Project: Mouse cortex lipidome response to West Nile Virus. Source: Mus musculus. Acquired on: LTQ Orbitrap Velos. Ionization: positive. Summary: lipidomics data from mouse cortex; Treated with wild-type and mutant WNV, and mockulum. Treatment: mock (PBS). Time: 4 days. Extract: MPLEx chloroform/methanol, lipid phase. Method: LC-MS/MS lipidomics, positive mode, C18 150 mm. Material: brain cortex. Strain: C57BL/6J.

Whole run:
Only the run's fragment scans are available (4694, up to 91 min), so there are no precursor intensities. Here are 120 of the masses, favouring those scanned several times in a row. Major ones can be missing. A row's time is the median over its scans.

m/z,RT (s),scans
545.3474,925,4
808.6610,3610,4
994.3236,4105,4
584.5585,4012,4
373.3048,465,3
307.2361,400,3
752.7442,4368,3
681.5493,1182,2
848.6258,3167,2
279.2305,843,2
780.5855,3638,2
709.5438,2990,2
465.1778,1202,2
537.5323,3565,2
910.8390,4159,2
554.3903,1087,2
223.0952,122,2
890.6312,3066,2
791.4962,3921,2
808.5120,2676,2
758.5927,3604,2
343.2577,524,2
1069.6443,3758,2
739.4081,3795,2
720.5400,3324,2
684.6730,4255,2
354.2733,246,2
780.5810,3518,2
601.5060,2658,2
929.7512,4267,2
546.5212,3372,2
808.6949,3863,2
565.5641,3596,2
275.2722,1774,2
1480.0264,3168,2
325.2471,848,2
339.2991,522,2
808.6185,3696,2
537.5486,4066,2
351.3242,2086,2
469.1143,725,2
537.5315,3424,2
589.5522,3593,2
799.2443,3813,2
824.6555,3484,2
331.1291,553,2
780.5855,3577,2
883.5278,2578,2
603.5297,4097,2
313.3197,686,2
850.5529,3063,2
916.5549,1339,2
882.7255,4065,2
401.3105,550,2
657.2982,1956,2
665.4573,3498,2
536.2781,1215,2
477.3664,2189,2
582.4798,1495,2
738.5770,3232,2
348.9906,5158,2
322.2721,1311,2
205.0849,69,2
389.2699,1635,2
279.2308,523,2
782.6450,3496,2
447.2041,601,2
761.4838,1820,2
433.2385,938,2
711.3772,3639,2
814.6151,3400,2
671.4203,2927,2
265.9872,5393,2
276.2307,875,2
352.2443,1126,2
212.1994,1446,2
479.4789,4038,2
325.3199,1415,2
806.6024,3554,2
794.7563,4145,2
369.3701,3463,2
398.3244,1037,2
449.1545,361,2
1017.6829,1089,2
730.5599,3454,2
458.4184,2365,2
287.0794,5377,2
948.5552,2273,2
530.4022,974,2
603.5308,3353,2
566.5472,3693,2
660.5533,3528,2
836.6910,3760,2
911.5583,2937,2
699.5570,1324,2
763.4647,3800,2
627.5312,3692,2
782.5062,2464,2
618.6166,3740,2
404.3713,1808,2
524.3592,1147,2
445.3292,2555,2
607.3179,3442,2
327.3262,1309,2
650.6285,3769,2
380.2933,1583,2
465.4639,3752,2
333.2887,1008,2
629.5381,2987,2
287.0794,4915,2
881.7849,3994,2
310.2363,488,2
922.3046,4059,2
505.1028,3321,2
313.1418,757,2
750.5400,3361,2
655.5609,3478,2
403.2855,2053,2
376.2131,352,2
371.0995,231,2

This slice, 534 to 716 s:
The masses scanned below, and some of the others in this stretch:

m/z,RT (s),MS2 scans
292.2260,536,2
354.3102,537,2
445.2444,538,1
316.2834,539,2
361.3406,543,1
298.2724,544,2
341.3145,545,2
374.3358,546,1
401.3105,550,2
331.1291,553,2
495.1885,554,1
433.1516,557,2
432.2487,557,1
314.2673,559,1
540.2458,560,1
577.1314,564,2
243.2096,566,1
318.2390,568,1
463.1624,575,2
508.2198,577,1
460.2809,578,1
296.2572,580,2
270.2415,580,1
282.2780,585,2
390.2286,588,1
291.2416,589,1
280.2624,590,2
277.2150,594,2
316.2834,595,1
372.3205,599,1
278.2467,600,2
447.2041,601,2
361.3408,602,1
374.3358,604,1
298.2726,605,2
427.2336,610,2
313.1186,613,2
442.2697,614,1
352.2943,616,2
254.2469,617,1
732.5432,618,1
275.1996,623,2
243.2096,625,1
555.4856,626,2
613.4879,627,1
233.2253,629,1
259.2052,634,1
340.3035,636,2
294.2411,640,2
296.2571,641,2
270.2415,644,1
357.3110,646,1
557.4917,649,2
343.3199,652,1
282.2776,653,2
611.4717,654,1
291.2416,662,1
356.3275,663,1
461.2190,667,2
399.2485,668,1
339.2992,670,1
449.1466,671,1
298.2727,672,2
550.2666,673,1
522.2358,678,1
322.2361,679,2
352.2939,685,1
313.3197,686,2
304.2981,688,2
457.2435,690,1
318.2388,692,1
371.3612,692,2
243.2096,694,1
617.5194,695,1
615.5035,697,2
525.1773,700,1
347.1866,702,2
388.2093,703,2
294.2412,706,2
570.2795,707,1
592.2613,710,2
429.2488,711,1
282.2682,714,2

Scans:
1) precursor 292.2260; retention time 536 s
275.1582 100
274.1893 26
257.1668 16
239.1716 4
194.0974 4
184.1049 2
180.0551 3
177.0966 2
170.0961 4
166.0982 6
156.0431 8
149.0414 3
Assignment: Ion formula probably C18H30NO2+. Much of the strong signal is not assigned to this ion.

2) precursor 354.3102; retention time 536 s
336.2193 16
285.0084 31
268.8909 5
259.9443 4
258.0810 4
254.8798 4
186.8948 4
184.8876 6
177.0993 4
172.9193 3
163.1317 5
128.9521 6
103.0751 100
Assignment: By mass alone: 103.0751 C5H11O2+.

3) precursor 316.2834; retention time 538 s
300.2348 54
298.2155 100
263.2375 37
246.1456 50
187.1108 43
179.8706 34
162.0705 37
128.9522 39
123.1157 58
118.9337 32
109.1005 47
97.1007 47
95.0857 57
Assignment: Ion C18H38NO3+, likely [M+NH4]+ of C18H34O3; structure open.

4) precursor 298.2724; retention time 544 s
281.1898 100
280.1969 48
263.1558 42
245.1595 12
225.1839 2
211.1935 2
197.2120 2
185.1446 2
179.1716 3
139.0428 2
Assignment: Ion formula C18H36NO2+; adduct and structure open. This scan alone may not settle the call. Much of the strong signal is not assigned to this ion.

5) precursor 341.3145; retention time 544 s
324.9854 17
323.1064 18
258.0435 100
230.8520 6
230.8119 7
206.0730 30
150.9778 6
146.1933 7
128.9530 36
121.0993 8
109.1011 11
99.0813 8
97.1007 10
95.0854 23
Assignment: By mass alone: 109.1011 C8H13+, 97.1007 C7H13+, 95.0854 C7H11+.

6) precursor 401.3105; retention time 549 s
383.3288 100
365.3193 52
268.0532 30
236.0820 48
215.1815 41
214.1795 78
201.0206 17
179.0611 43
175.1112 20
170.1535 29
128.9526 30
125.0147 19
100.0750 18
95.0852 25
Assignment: By mass alone: 170.1535 C10H20NO+, 95.0852 C7H11+.

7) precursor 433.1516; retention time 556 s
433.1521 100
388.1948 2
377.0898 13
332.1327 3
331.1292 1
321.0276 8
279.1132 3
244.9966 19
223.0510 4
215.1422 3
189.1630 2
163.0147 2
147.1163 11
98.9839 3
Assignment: Neutral losses: C4H8 to 377.0898. By mass alone: 147.1163 C11H15+. Tentative formulas, best first: C24H27NaO4P+, score 0.11.

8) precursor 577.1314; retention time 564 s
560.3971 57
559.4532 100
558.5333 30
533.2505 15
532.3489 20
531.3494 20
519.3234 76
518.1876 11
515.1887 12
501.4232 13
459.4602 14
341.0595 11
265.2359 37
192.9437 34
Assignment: Ion formula probably C30H25O12+.

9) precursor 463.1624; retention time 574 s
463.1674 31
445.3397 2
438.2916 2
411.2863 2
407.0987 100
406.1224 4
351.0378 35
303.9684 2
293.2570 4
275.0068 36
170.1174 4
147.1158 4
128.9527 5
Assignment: Tentative formulas, best first: C17H33N2NaO7PS+, score 0.10.

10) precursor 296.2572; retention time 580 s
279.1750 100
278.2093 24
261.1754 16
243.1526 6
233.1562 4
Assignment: Ion formula C18H34NO2+; adduct and structure open. This scan alone may not settle the call. Much of the strong signal is not assigned to this ion.

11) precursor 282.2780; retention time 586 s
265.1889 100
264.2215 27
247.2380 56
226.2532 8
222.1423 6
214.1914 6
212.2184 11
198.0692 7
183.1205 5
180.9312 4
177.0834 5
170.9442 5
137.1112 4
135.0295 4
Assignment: Ion formula probably C18H36NO+. This scan alone may not settle the call. Much of the strong signal is not assigned to this ion.

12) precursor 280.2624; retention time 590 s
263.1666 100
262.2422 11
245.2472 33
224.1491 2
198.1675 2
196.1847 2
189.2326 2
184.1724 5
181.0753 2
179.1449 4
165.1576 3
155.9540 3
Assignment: Ion formula C18H34NO+; adduct and structure open. This scan alone may not settle the call. Much of the strong signal is not assigned to this ion.

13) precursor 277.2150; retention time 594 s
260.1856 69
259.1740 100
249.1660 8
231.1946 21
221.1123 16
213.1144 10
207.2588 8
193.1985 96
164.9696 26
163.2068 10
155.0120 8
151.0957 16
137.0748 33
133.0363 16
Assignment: Ion formula probably C18H29O2+. This scan alone may not settle the call. Much of the strong signal is not assigned to this ion.

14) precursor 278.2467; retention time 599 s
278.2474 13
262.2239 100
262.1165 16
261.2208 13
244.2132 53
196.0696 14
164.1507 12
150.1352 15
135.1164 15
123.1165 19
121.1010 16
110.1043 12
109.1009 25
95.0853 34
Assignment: Ion formula C18H32NO+; adduct and structure open. This scan alone may not settle the call. Much of the strong signal is not assigned to this ion.

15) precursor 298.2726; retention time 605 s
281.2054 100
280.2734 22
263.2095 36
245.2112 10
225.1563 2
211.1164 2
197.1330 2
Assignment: Ion formula probably C18H36NO2+. Much of the strong signal is not assigned to this ion.

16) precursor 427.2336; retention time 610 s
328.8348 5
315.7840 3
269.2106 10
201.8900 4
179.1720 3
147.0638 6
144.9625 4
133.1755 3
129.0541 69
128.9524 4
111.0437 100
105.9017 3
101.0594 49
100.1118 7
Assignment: By mass alone: 129.0541 C6H9O3+, 111.0437 C6H7O2+, 101.0594 C5H9O2+, 100.1118 C6H14N+.

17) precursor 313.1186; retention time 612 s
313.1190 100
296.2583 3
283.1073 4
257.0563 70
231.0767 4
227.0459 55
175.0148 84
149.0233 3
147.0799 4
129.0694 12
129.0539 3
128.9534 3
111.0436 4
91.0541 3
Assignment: Neutral losses: C4H8 to 257.0563. Tentative formulas, best first: C15H22O5P+, score 0.58. If right, neutral C15H21O5P, [M+H]+. Under C15H22O5P+: fragments: 283.1073 C14H20O4P+, 257.0563 C11H14O5P+, 231.0767 C10H16O4P+, 227.0459 C10H12O4P+, 175.0148 C6H8O4P+, 147.0799 C10H11O+, 129.0694 C10H9+, 111.0436 C6H7O2+.

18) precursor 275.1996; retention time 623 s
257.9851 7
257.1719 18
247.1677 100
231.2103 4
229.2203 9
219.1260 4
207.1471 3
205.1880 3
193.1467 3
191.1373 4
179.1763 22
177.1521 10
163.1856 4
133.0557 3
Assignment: Ion formula probably C18H27O2+. Confidence 0.70.
Fragment ions:
  247.1677 = C16H23O2+ (loss of C2H4)
  231.2103 = C17H27+ (loss of CO2)

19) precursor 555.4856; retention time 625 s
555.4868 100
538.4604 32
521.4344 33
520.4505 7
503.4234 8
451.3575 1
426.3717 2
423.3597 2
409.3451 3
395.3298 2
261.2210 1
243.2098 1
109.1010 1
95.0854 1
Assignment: Ion formula probably C36H63N2O2+. This scan alone may not settle the call.

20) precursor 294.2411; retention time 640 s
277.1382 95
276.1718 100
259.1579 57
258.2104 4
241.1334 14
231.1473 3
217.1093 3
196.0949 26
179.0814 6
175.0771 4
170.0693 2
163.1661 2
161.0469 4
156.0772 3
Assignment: Ion formula C18H32NO2+; adduct and structure open. This scan alone may not settle the call. Much of the strong signal is not assigned to this ion.

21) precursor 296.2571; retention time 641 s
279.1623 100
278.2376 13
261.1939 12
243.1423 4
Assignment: Ion formula C18H34NO2+; adduct and structure open. This scan alone may not settle the call. Much of the strong signal is not assigned to this ion.

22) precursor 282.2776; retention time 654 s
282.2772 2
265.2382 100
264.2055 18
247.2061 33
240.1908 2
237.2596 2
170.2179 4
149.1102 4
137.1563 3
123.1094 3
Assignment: Ion formula C18H36NO+; adduct and structure open.

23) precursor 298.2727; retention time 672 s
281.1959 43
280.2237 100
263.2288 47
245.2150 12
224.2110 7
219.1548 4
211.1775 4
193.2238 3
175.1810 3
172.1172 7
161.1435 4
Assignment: Ion formula probably C18H36NO2+. Much of the strong signal is not assigned to this ion.

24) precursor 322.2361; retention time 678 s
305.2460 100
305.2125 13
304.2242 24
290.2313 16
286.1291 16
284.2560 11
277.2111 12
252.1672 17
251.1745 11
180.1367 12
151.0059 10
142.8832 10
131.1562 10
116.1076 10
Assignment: Ion formula probably C19H32NO3+.

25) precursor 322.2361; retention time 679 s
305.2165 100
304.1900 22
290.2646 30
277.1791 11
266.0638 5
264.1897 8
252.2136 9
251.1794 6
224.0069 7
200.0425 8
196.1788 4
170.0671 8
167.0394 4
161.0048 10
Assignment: Ion formula probably C19H32NO3+. Much of the strong signal is not assigned to this ion.

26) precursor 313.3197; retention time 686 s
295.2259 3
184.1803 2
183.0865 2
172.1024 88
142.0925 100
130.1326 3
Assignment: Ion formula C19H41N2O+; adduct and structure open. This scan alone may not settle the call. Much of the strong signal is not assigned to this ion.

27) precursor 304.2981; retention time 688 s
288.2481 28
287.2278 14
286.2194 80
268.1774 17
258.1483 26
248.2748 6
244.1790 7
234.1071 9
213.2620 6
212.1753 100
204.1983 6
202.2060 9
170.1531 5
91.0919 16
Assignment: Ion formula C21H38N+; adduct and structure open. This scan alone may not settle the call.

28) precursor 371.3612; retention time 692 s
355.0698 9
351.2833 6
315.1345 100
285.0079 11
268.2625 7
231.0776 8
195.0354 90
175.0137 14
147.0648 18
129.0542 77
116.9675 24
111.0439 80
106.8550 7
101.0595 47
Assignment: By mass alone: 147.0648 C6H11O4+, 129.0542 C6H9O3+, 111.0439 C6H7O2+, 101.0595 C5H9O2+.

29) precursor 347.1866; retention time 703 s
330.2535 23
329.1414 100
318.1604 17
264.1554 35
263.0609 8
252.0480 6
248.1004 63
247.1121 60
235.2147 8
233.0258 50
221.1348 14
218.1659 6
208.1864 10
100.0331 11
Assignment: Ion formula C20H28ClN2O+; adduct and structure open. This scan alone may not settle the call. Much of the strong signal is not assigned to this ion.

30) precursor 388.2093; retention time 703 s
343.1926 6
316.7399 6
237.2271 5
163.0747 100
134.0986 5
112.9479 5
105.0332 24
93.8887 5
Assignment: Ion formula probably C22H30NO5+. Confidence 0.86.
Fragment ions:
  163.0747 = C10H11O2+
  105.0332 = C7H5O+

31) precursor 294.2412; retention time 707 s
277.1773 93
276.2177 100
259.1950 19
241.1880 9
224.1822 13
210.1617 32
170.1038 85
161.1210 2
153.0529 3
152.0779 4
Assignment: Ion formula C18H32NO2+; adduct and structure open. This scan alone may not settle the call. Much of the strong signal is not assigned to this ion.

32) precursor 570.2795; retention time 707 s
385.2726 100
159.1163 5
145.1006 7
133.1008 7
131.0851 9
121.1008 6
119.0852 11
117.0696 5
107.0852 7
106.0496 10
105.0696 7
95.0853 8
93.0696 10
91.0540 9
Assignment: LPS 22:6, C28H44NO9P, [M+H]+ (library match).
Fragment ions:
  385.2726 = C25H37O3+
  159.1163 = C12H15+
  145.1006 = C11H13+
  133.1008 = C10H13+
  131.0851 = C10H11+
  121.1008 = C9H13+
  119.0852 = C9H11+
  117.0696 = C9H9+
  107.0852 = C8H11+
  106.0496 = C3H8NO3+
  105.0696 = C8H9+
  95.0853 = C7H11+
  93.0696 = C7H9+
  91.0540 = C7H7+

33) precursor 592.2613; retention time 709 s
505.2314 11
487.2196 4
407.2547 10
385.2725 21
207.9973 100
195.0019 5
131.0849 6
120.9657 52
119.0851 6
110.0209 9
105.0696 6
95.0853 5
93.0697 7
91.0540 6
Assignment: Comes out with scan 32, and the two masses fit one molecule, C28H44NO9P, as [M+H]+ there and [M+Na]+ here. Likely the lipid LPS 22:6 (C28H44NO9P, [M+Na]+). Confidence 0.78.
Fragment ions:
  487.2196 = C25H37NaO6P+
  385.2725 = C25H37O3+
  207.9973 = C3H8NNaO6P+
  195.0019 = C3H9NaO6P+
  131.0849 = C10H11+
  119.0851 = C9H11+
  110.0209 = C3H5NNaO2+
  105.0696 = C8H9+
  95.0853 = C7H11+
  93.0697 = C7H9+
  91.0540 = C7H7+

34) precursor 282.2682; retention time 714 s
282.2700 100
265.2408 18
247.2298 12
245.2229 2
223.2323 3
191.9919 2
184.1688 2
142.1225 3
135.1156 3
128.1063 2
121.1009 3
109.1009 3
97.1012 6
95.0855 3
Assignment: No annotation.

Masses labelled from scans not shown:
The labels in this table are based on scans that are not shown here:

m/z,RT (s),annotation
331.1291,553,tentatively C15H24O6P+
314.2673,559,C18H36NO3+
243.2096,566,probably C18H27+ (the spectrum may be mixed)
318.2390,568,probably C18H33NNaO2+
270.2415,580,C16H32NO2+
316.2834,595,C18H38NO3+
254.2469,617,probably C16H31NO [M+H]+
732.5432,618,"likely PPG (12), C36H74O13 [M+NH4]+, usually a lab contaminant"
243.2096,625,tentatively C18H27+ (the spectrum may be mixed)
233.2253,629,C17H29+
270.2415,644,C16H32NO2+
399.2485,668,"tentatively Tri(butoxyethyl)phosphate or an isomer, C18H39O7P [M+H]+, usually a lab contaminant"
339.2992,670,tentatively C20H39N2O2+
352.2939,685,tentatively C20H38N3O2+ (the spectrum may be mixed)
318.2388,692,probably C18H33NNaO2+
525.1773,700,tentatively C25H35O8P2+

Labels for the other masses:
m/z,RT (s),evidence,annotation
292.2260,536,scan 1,tentatively C18H30NO2+ (the spectrum may be mixed)
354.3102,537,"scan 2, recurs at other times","no label (perhaps background, or a peak's tail)"
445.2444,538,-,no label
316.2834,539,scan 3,probably C18H34O3 [M+NH4]+
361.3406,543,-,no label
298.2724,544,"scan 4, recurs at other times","probably C18H36NO2+ (the spectrum may be mixed) (perhaps background, or a peak's tail)"
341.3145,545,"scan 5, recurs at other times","no label (perhaps background, or a peak's tail)"
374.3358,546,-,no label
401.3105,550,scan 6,no label
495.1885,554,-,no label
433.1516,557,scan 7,no label
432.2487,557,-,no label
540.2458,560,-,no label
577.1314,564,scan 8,tentatively C30H25O12+
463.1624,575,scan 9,no label
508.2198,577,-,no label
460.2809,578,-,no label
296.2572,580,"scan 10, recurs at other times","probably C18H34NO2+ (the spectrum may be mixed) (perhaps background, or a peak's tail)"
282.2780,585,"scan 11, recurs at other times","tentatively C18H36NO+ (the spectrum may be mixed) (perhaps background, or a peak's tail)"
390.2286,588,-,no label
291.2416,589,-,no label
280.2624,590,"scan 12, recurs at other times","probably C18H34NO+ (the spectrum may be mixed) (perhaps background, or a peak's tail)"
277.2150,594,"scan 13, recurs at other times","tentatively C18H29O2+ (the spectrum may be mixed) (perhaps background, or a peak's tail)"
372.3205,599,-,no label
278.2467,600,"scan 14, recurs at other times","probably C18H32NO+ (the spectrum may be mixed) (perhaps background, or a peak's tail)"
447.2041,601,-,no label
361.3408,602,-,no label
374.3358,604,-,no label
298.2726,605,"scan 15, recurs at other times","tentatively C18H36NO2+ (the spectrum may be mixed) (perhaps background, or a peak's tail)"
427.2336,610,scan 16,no label
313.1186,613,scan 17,no label
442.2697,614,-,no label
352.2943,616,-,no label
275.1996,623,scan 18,tentatively C18H27O2+
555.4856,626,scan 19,tentatively C36H63N2O2+
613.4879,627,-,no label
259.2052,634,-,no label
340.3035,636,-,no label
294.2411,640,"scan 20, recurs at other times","probably C18H32NO2+ (the spectrum may be mixed) (perhaps background, or a peak's tail)"
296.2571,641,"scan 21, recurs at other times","probably C18H34NO2+ (the spectrum may be mixed) (perhaps background, or a peak's tail)"
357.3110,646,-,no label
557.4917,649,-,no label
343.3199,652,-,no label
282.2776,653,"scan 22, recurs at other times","probably C18H36NO+ (perhaps background, or a peak's tail)"
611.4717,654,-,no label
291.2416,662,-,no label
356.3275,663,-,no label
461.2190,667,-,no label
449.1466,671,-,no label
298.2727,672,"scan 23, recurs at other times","tentatively C18H36NO2+ (the spectrum may be mixed) (perhaps background, or a peak's tail)"
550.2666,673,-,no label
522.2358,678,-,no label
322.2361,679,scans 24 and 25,tentatively C19H32NO3+
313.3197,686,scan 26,probably C19H41N2O+ (the spectrum may be mixed)
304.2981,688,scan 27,probably C21H38N+
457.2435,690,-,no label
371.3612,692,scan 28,no label
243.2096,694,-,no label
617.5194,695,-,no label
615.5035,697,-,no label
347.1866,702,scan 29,probably C20H28ClN2O+ (the spectrum may be mixed)
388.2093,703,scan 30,tentatively C22H30NO5+
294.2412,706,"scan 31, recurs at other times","probably C18H32NO2+ (the spectrum may be mixed) (perhaps background, or a peak's tail)"
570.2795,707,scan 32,"putatively LPS 22:6, C28H44NO9P [M+H]+"
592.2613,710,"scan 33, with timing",probably [M+Na]+ of the molecule that gives 570.2795 (putatively LPS 22:6)
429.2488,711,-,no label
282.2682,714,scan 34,no label

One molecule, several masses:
- At 707 s, 2 masses probably come from one molecule, putatively LPS 22:6 (C28H44NO9P): 570.2795 [M+H]+ and 592.2613 [M+Na]+.